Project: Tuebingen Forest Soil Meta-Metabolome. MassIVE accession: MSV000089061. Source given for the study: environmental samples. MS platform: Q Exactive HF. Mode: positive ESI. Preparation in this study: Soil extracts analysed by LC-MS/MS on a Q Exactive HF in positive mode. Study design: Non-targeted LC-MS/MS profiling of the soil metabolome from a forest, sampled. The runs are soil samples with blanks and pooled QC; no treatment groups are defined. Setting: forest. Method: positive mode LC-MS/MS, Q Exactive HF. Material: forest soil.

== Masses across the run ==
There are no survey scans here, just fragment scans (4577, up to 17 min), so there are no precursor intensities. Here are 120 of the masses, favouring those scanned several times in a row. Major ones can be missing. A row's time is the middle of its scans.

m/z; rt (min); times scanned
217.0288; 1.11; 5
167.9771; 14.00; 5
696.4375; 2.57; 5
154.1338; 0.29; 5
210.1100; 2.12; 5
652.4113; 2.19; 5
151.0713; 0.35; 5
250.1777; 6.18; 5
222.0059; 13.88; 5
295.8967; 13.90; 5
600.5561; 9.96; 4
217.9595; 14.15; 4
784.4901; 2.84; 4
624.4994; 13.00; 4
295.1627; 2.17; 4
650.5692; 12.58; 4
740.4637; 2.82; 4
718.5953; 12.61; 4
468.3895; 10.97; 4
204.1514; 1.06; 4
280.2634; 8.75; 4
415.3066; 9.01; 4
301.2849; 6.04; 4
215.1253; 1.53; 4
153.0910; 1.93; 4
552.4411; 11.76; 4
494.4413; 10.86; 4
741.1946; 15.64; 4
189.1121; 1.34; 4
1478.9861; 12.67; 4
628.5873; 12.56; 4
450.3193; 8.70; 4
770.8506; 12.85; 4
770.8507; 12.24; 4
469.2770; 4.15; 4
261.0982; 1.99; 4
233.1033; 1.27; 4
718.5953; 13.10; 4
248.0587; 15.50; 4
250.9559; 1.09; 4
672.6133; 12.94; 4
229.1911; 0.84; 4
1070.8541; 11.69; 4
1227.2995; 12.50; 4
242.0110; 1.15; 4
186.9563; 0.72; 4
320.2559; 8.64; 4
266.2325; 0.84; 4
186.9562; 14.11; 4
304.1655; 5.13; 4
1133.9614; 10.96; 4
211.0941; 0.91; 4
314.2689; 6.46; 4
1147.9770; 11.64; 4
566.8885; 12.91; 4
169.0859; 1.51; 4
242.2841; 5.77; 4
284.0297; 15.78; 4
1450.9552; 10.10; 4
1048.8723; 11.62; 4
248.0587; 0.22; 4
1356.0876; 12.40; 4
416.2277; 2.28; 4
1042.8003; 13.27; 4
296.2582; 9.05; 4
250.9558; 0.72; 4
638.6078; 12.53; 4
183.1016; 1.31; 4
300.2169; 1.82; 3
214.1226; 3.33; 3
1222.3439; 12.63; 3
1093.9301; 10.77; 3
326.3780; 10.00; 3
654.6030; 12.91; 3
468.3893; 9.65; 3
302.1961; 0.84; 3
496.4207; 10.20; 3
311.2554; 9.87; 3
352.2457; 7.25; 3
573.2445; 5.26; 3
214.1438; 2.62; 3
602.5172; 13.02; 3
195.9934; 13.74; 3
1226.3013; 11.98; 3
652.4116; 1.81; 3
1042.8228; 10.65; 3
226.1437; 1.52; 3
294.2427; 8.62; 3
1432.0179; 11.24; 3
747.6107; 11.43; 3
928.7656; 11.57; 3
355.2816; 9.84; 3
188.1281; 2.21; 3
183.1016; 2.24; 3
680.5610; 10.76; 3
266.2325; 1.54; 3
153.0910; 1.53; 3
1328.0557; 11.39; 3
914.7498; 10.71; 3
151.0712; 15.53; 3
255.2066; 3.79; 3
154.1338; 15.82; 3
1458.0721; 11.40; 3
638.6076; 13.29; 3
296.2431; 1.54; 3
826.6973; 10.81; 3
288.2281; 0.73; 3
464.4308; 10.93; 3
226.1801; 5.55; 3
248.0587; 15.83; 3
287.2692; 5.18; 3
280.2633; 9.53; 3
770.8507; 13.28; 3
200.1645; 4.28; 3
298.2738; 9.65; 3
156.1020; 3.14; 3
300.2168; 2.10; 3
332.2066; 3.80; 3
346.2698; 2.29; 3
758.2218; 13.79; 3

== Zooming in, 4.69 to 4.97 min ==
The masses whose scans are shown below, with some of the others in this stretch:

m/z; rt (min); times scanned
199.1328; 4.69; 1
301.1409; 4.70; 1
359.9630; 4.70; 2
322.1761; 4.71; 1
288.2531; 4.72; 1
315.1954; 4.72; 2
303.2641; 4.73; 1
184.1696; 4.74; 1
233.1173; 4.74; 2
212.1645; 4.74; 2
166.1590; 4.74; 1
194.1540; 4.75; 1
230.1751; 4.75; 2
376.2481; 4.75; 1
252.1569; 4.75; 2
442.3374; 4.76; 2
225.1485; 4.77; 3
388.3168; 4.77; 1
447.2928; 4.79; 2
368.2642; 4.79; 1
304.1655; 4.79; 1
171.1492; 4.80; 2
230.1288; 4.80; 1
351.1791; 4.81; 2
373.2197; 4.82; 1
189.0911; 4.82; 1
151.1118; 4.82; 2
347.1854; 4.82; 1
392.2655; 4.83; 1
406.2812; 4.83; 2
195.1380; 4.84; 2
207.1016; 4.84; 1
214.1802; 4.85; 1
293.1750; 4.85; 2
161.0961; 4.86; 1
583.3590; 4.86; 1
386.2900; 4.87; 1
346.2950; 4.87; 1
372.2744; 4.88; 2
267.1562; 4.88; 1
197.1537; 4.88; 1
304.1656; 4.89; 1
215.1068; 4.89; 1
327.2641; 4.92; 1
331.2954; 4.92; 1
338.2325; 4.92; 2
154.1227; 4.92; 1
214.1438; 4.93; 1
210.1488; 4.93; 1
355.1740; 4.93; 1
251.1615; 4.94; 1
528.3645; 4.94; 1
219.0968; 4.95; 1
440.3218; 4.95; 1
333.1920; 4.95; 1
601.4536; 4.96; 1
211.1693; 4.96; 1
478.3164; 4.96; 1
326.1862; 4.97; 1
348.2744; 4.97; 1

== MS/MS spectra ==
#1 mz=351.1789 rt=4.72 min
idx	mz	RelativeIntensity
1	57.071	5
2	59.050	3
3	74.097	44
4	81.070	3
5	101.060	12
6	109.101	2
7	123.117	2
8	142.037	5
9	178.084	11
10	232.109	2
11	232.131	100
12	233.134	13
Low-mass fragments fit 101.060 C5H9O2+, 74.097 C4H12N+, 57.071 C4H9+.

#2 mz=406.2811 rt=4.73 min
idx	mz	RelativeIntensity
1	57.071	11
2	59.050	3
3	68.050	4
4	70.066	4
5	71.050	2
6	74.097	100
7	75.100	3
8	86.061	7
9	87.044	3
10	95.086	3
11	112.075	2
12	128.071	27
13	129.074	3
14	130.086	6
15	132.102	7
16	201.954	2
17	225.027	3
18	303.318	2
Low-mass fragments fit 128.071 C6H10NO2+, 86.061 C4H8NO+, 74.097 C4H12N+.

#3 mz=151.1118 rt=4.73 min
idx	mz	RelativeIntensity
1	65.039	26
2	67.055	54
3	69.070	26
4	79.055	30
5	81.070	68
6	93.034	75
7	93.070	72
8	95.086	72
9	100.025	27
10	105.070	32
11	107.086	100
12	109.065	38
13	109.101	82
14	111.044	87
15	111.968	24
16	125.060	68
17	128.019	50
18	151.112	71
The ion is C10H15O+.
Annotated peaks: 65.039 C5H5+ loss of C5H10O | 67.055 C5H7+ loss of C5H8O | 69.070 C5H9+ loss of C5H6O | 79.055 C6H7+ loss of C4H8O | 81.070 C6H9+ loss of C4H6O | 93.034 C6H5O+ loss of C4H10 | 93.070 C7H9+ loss of C3H6O | 95.086 C7H11+ loss of C3H4O | 105.070 C8H9+ loss of C2H6O | 107.086 C8H11+ loss of C2H4O | 109.065 C7H9O+ loss of C3H6 | 109.101 C8H13+ loss of C2H2O | 151.112 C10H15O+ (precursor)

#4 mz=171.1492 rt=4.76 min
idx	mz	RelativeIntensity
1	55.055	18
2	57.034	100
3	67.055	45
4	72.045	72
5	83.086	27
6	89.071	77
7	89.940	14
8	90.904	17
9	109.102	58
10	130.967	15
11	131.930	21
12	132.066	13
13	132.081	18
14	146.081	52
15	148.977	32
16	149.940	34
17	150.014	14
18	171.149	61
C9H19N2O+; most likely C9H18N2O as [M+H]+. No structure assigned.
Annotated peaks: 55.055 C4H7+ loss of C5H12N2O | 57.034 C3H5O+ loss of C6H14N2 | 67.055 C5H7+ loss of C4H12N2O | 72.045 C3H6NO+ loss of C6H13N | 83.086 C6H11+ loss of C3H8N2O | 89.071 C3H9N2O+ loss of C6H10 | 109.102 C8H13+ loss of CH6N2O | 171.149 C9H19N2O+ (precursor)

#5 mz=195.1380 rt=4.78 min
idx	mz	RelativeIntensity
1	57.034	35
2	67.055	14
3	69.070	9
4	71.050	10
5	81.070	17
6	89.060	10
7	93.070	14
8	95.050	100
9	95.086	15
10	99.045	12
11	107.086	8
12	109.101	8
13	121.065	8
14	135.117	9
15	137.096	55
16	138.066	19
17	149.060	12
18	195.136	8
C12H19O2+; most likely C12H18O2 as [M+H]+. No structure assigned.
Annotated peaks: 57.034 C3H5O+ loss of C9H14O | 67.055 C5H7+ loss of C7H12O2 | 69.070 C5H9+ loss of C7H10O2 | 71.050 C4H7O+ loss of C8H12O | 81.070 C6H9+ loss of C6H10O2 | 93.070 C7H9+ loss of C5H10O2 | 95.050 C6H7O+ loss of C6H12O | 95.086 C7H11+ loss of C5H8O2 | 99.045 C5H7O2+ loss of C7H12 | 107.086 C8H11+ loss of C4H8O2 | 109.101 C8H13+ loss of C4H6O2 | 121.065 C8H9O+ loss of C4H10O | 135.117 C10H15+ loss of C2H4O2 | 137.096 C9H13O+ loss of C3H6O | 195.136 C12H19O2+ (precursor)

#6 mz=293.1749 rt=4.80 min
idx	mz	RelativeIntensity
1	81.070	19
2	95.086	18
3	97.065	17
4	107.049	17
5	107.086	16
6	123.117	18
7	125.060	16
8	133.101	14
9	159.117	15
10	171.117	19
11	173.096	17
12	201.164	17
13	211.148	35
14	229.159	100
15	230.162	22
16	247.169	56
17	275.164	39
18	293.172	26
C17H25O4+; most likely C17H24O4 as [M+H]+. No structure assigned.
Annotated peaks: 81.070 C6H9+ | 95.086 C7H11+ loss of C10H14O4 | 97.065 C6H9O+ loss of C11H16O3 | 107.049 C7H7O+ loss of C10H18O3 | 107.086 C8H11+ loss of C9H14O4 | 123.117 C9H15+ loss of C8H10O4 | 125.060 C7H9O2+ loss of C10H16O2 | 133.101 C10H13+ loss of C7H12O4 | 159.117 C12H15+ loss of C5H10O4 | 171.117 C13H15+ loss of C4H10O4 | 173.096 C12H13O+ loss of C5H12O3 | 201.164 C15H21+ loss of C2H4O4 | 211.148 C16H19+ | 229.159 C16H21O+ loss of CH2O2 + H2O | 247.169 C16H23O2+ loss of CH2O2
Possible structures for C17H24O4 [M+H]+ (probability): Aquilarabietic acid K, CC1(C(=O)O)CCCC2(C)C3CCC(=O)CC3C(=O)CC12 (0.40) | CC1(C(=O)O)CCCC2(C)C1CCC13OC1C(=O)CCC23 (0.06) | CC1(C(=O)O)CCCC2(C)C1CCC1=CC(=O)CCC12O (0.05) | other (0.49)

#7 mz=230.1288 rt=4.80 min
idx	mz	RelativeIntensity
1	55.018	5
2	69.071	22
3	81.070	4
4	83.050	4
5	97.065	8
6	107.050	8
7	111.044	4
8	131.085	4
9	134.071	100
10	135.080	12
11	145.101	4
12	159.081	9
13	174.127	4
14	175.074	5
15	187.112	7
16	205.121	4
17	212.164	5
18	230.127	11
Tentative formulas, best first: C13H16N3O+, score 0.88. If right, neutral C13H15N3O, [M+H]+. Under C13H16N3O+: assigned product ions: 159.081 C11H11O+, 134.071 C7H8N3+, 131.085 C10H11+, 107.050 C7H7O+, 97.065 C6H9O+, 69.071 C5H9+, 55.018 C3H3O+.

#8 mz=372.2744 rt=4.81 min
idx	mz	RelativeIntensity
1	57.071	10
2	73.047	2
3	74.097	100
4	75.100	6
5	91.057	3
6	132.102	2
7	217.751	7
The ion is C20H38NO5+.
Annotated peaks: 57.071 C4H9+ | 74.097 C4H12N+

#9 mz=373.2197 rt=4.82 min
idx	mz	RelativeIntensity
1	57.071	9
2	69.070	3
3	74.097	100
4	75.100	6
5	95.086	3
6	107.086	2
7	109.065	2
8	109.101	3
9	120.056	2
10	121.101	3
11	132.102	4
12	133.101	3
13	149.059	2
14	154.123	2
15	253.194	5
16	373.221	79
Low-mass fragments fit 74.097 C4H12N+, 57.071 C4H9+.

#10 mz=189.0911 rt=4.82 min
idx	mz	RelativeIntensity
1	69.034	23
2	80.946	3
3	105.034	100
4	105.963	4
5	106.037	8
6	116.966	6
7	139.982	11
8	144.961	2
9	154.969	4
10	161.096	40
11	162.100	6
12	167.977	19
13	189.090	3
The ion is C12H13O2+.
Annotated peaks: 69.034 C4H5O+ loss of C8H8O | 105.034 C7H5O+ loss of C5H8O | 161.096 C11H13O+ loss of CO | 189.090 C12H13O2+ (precursor)

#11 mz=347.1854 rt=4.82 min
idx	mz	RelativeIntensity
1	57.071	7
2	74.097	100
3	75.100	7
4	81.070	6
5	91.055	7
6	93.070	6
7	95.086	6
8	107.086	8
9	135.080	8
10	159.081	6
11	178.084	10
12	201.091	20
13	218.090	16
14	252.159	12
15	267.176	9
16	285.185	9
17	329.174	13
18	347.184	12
Ion formula probably C20H27O5+. Some main peaks are unassigned, so the spectrum may be mixed.

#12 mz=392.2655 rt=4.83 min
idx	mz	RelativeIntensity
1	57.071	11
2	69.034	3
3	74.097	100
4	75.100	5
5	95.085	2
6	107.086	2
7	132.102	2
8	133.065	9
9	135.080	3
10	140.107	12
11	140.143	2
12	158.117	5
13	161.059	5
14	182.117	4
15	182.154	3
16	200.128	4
Low-mass fragments fit 140.107 C8H14NO+, 133.065 C9H9O+, 74.097 C4H12N+, 57.071 C4H9+.

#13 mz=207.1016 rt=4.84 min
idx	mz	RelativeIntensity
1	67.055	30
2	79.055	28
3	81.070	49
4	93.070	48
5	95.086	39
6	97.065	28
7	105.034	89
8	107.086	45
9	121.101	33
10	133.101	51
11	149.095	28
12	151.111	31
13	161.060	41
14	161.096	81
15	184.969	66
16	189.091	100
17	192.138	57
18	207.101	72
C12H15O3+; most likely C12H14O3 as [M+H]+. No structure assigned.
Annotated peaks: 67.055 C5H7+ loss of C7H8O3 | 79.055 C6H7+ loss of C6H8O3 | 81.070 C6H9+ loss of C6H6O3 | 93.070 C7H9+ loss of C5H6O3 | 95.086 C7H11+ loss of C5H4O3 | 97.065 C6H9O+ loss of C6H6O2 | 105.034 C7H5O+ loss of C5H10O2 | 107.086 C8H11+ loss of C4H4O3 | 121.101 C9H13+ loss of C3H2O3 | 133.101 C10H13+ loss of C2H2O3 | 151.111 C10H15O+ loss of C2O2 | 161.060 C10H9O2+ loss of C2H6O | 161.096 C11H13O+ loss of CH2O2 | 189.091 C12H13O2+ loss of H2O | 207.101 C12H15O3+ (precursor)

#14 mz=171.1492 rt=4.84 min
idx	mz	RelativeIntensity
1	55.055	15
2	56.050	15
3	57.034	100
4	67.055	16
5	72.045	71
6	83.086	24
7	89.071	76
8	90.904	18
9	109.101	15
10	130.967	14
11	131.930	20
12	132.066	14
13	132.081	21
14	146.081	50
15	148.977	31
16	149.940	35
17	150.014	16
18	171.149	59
C9H19N2O+; most likely C9H18N2O as [M+H]+. No structure assigned.
Annotated peaks: 55.055 C4H7+ loss of C5H12N2O | 56.050 C3H6N+ loss of C6H13NO | 57.034 C3H5O+ loss of C6H14N2 | 67.055 C5H7+ loss of C4H12N2O | 72.045 C3H6NO+ loss of C6H13N | 83.086 C6H11+ loss of C3H8N2O | 89.071 C3H9N2O+ loss of C6H10 | 109.101 C8H13+ loss of CH6N2O | 171.149 C9H19N2O+ (precursor)

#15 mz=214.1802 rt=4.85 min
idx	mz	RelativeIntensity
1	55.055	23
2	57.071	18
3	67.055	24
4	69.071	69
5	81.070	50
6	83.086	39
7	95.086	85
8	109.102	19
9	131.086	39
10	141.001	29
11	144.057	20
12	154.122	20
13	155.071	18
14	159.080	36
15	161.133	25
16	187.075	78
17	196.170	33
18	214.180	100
The ion is C12H24NO2+.
Annotated peaks: 55.055 C4H7+ loss of C8H17NO2 | 57.071 C4H9+ loss of C8H15NO2 | 67.055 C5H7+ loss of C7H17NO2 | 69.071 C5H9+ loss of C7H15NO2 | 81.070 C6H9+ loss of C6H15NO2 | 83.086 C6H11+ loss of C6H13NO2 | 95.086 C7H11+ loss of C5H13NO2 | 109.102 C8H13+ loss of C4H11NO2 | 154.122 C9H16NO+ loss of C3H8O | 161.133 C12H17+ loss of 2 H2O + NH3 | 196.170 C12H22NO+ loss of H2O | 214.180 C12H24NO2+ (precursor)

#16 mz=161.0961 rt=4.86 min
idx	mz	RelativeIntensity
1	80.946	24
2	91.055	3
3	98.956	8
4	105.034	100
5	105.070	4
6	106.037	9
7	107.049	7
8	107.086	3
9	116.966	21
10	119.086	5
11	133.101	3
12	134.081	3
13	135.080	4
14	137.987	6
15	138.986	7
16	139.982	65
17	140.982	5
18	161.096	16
The ion is C11H13O+.

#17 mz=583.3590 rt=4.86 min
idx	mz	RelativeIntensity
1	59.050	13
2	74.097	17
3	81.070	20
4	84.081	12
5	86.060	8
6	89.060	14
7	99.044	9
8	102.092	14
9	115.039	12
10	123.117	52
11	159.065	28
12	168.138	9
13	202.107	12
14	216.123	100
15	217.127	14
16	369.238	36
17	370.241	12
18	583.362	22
Low-mass fragments fit 123.117 C9H15+, 115.039 C5H7O3+, 102.092 C5H12NO+, 99.044 C5H7O2+, 89.060 C4H9O2+, 86.060 C4H8NO+, 84.081 C5H10N+, 81.070 C6H9+, 74.097 C4H12N+, 59.050 C3H7O+.

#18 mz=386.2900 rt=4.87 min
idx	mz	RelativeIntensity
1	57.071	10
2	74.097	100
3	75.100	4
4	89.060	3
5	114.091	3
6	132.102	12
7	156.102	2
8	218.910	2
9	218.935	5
Ion formula probably C21H40NO5+.
Annotated peaks: 57.071 C4H9+

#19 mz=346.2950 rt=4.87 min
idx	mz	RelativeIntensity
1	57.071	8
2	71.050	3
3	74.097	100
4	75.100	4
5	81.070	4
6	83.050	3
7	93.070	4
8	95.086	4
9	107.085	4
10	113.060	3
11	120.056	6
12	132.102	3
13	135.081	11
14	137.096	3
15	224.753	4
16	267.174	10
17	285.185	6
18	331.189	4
The ion is C19H40NO4+.
Annotated peaks: 57.071 C4H9+ | 93.070 C7H9+ | 95.086 C7H11+ | 107.085 C8H11+ | 135.081 C9H11O+

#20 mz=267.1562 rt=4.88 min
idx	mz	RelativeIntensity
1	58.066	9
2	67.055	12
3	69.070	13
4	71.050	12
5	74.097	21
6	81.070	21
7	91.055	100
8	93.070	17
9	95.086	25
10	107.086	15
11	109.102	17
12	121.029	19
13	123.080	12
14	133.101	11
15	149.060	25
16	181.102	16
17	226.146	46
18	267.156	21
Low-mass fragments fit 109.102 C8H13+, 95.086 C7H11+, 81.070 C6H9+, 74.097 C4H12N+, 71.050 C4H7O+, 69.070 C5H9+, 58.066 C3H8N+.

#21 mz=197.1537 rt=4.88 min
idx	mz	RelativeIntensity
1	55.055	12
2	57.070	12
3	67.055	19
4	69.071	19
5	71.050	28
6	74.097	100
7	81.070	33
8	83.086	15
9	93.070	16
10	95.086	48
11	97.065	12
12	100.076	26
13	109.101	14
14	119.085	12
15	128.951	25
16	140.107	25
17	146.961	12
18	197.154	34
The ion is C12H21O2+.
Annotated peaks: 55.055 C4H7+ loss of C8H14O2 | 57.070 C4H9+ loss of C8H12O2 | 67.055 C5H7+ loss of C7H14O2 | 69.071 C5H9+ loss of C7H12O2 | 71.050 C4H7O+ loss of C8H14O | 81.070 C6H9+ loss of C6H12O2 | 83.086 C6H11+ loss of C6H10O2 | 93.070 C7H9+ loss of C5H12O2 | 95.086 C7H11+ loss of C5H10O2 | 97.065 C6H9O+ loss of C6H12O | 109.101 C8H13+ loss of C4H8O2 | 119.085 C9H11+ | 197.154 C12H21O2+ (precursor)

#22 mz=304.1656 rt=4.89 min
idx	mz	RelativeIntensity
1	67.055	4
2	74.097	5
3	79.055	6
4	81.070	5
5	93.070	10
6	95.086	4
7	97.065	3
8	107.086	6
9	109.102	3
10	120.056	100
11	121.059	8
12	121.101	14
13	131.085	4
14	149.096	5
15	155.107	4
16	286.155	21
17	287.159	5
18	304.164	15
C16H22N3O3+; most likely C16H21N3O3 as [M+H]+. No structure assigned.
Annotated peaks: 67.055 C5H7+ | 74.097 C4H12N+ | 79.055 C6H7+ | 81.070 C6H9+ | 93.070 C7H9+ | 107.086 C8H11+ loss of C8H11N3O3 | 120.056 C6H6N3+ loss of C10H16O3 | 121.101 C9H13+ loss of C7H9N3O3 | 149.096 C10H13O+ loss of C6H9N3O2 | 155.107 C9H15O2+ loss of C7H7N3O | 304.164 C16H22N3O3+ (precursor)

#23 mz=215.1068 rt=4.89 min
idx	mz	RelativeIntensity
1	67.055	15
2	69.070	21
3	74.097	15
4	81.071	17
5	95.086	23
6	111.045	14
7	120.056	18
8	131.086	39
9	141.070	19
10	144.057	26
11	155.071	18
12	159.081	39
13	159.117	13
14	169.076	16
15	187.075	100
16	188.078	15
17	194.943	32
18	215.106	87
The ion is C14H15O2+.
Annotated peaks: 67.055 C5H7+ loss of C9H8O2 | 69.070 C5H9+ loss of C9H6O2 | 81.071 C6H9+ loss of C8H6O2 | 95.086 C7H11+ loss of C7H4O2 | 111.045 C6H7O2+ loss of C8H8 | 131.086 C10H11+ loss of C4H4O2 | 141.070 C11H9+ loss of C3H6O2 | 144.057 C10H8O+• | 159.081 C11H11O+ loss of C3H4O | 159.117 C12H15+ loss of C2O2 | 187.075 C12H11O2+ loss of C2H4 | 215.106 C14H15O2+ (precursor)

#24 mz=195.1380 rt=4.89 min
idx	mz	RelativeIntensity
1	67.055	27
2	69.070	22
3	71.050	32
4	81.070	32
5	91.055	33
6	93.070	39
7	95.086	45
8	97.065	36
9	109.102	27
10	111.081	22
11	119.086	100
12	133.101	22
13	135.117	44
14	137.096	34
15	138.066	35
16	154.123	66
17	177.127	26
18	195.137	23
C12H19O2+; most likely C12H18O2 as [M+H]+. No structure assigned.
Annotated peaks: 67.055 C5H7+ loss of C7H12O2 | 69.070 C5H9+ loss of C7H10O2 | 71.050 C4H7O+ loss of C8H12O | 81.070 C6H9+ loss of C6H10O2 | 91.055 C7H7+ loss of C5H12O2 | 93.070 C7H9+ loss of C5H10O2 | 95.086 C7H11+ loss of C5H8O2 | 97.065 C6H9O+ loss of C6H10O | 109.102 C8H13+ loss of C4H6O2 | 111.081 C7H11O+ loss of C5H8O | 119.086 C9H11+ loss of C3H8O2 | 133.101 C10H13+ loss of C2H6O2 | 135.117 C10H15+ loss of C2H4O2 | 137.096 C9H13O+ loss of C3H6O | 177.127 C12H17O+ loss of H2O | 195.137 C12H19O2+ (precursor)

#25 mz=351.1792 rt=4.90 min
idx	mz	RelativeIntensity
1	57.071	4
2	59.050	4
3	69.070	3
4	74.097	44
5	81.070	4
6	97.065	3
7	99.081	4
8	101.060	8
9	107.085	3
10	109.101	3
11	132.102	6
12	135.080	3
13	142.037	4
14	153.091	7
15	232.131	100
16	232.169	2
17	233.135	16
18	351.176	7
C19H27O6+; most likely C19H26O6 as [M+H]+. No structure assigned. A better scan would help confirm this.
Annotated peaks: 59.050 C3H7O+ | 101.060 C5H9O2+ | 153.091 C9H13O2+ loss of C10H14O4

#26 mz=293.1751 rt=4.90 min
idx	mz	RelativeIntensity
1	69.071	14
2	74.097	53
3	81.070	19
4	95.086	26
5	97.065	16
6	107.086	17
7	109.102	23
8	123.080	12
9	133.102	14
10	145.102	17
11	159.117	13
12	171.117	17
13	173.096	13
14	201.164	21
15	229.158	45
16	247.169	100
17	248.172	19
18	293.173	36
C17H25O4+; most likely C17H24O4 as [M+H]+. No structure assigned.
Annotated peaks: 69.071 C5H9+ | 81.070 C6H9+ | 95.086 C7H11+ loss of C10H14O4 | 97.065 C6H9O+ loss of C11H16O3 | 107.086 C8H11+ loss of C9H14O4 | 109.102 C8H13+ loss of C9H12O4 | 123.080 C8H11O+ loss of C9H14O3 | 133.102 C10H13+ loss of C7H12O4 | 145.102 C11H13+ loss of C6H12O4 | 159.117 C12H15+ loss of C5H10O4 | 171.117 C13H15+ loss of C4H10O4 | 173.096 C12H13O+ loss of C5H12O3 | 201.164 C15H21+ loss of C2H4O4 | 247.169 C16H23O2+ loss of CH2O2 | 293.173 C17H25O4+ (precursor)
Possible structures for C17H24O4 [M+H]+ (probability): Aquilarabietic acid K, CC1(C(=O)O)CCCC2(C)C3CCC(=O)CC3C(=O)CC12 (0.40) | CC1(C(=O)O)CCCC2(C)C1CCC13OC1C(=O)CCC23 (0.06) | CC1(C(=O)O)CCCC2(C)C1CCC1=CC(=O)CCC12O (0.05) | other (0.49)

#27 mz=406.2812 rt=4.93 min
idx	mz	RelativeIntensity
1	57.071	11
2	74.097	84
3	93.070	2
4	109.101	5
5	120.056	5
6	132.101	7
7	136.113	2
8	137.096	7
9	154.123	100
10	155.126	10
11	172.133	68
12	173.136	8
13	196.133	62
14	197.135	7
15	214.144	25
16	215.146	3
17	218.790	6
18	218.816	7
Low-mass fragments fit 109.101 C8H13+, 74.097 C4H12N+, 57.071 C4H9+.

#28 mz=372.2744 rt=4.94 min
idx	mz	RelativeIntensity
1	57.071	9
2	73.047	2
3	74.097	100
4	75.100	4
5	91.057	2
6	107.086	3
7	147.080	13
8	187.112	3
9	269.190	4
Ion formula probably C20H38NO5+.
Annotated peaks: 57.071 C4H9+ | 74.097 C4H12N+ | 147.080 C10H11O+

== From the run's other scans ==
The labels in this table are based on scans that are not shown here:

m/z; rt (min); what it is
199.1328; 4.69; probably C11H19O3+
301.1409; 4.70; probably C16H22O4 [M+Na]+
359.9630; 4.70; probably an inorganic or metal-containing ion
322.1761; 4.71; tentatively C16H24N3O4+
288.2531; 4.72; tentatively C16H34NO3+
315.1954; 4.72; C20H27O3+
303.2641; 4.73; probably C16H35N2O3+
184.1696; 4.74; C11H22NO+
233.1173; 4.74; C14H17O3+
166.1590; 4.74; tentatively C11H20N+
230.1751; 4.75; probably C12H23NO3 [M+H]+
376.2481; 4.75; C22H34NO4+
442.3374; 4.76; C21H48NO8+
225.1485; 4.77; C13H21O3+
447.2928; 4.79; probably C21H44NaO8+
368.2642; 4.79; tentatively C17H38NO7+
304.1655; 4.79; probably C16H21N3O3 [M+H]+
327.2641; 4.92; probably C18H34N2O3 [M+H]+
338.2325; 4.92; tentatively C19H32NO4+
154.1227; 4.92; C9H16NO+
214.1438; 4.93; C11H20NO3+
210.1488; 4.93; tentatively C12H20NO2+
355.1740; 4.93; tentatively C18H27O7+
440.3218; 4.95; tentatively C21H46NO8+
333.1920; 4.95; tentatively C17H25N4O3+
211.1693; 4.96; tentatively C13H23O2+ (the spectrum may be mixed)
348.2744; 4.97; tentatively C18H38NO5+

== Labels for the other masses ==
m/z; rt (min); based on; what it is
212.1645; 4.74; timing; probably [M+H-H2O]+ of the molecule that gives 230.1751 (C12H23NO3)
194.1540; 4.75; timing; probably [M+H-2H2O]+ of the molecule that gives 230.1751 (C12H23NO3)
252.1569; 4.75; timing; probably [M+Na]+ of the molecule that gives 230.1751 (C12H23NO3)
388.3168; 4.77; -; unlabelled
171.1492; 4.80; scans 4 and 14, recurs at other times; probably C9H18N2O [M+H]+ (perhaps background, or a peak's tail)
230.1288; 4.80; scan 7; unlabelled
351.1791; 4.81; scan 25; probably C19H26O6 [M+H]+
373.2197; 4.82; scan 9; unlabelled
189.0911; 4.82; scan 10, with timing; probably [M+H-H2O]+ of the molecule that gives 207.1016 (C12H14O3)
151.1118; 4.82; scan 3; C10H15O+
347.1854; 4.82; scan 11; tentatively C20H27O5+ (the spectrum may be mixed)
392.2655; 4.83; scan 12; unlabelled
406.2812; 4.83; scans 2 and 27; unlabelled
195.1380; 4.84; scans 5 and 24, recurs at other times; probably C12H18O2 [M+H]+ (perhaps background, or a peak's tail)
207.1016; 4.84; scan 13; probably C12H14O3 [M+H]+
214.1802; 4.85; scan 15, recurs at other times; C12H24NO2+ (perhaps background, or a peak's tail)
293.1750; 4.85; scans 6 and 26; probably C17H24O4 [M+H]+
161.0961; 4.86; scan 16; probably C11H13O+
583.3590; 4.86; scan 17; unlabelled
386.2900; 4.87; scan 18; tentatively C21H40NO5+
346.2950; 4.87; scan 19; C19H40NO4+
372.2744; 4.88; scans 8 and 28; C20H38NO5+
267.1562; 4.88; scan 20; unlabelled
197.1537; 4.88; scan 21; C12H21O2+
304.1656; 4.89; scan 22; probably C16H21N3O3 [M+H]+
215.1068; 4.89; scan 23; C14H15O2+
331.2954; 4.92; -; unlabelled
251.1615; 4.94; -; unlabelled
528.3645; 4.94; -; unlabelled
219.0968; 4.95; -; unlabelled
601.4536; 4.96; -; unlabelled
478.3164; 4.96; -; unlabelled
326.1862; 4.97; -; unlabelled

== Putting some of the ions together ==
- At 4.75 min, 4 masses probably come from one molecule, C12H23NO3: 230.1751 [M+H]+, 252.1569 [M+Na]+, 212.1645 [M+H-H2O]+ and 194.1540 [M+H-2H2O]+.
- At 4.84 min, 2 masses probably come from one molecule, C12H14O3: 207.1016 [M+H]+ and 189.0911 [M+H-H2O]+.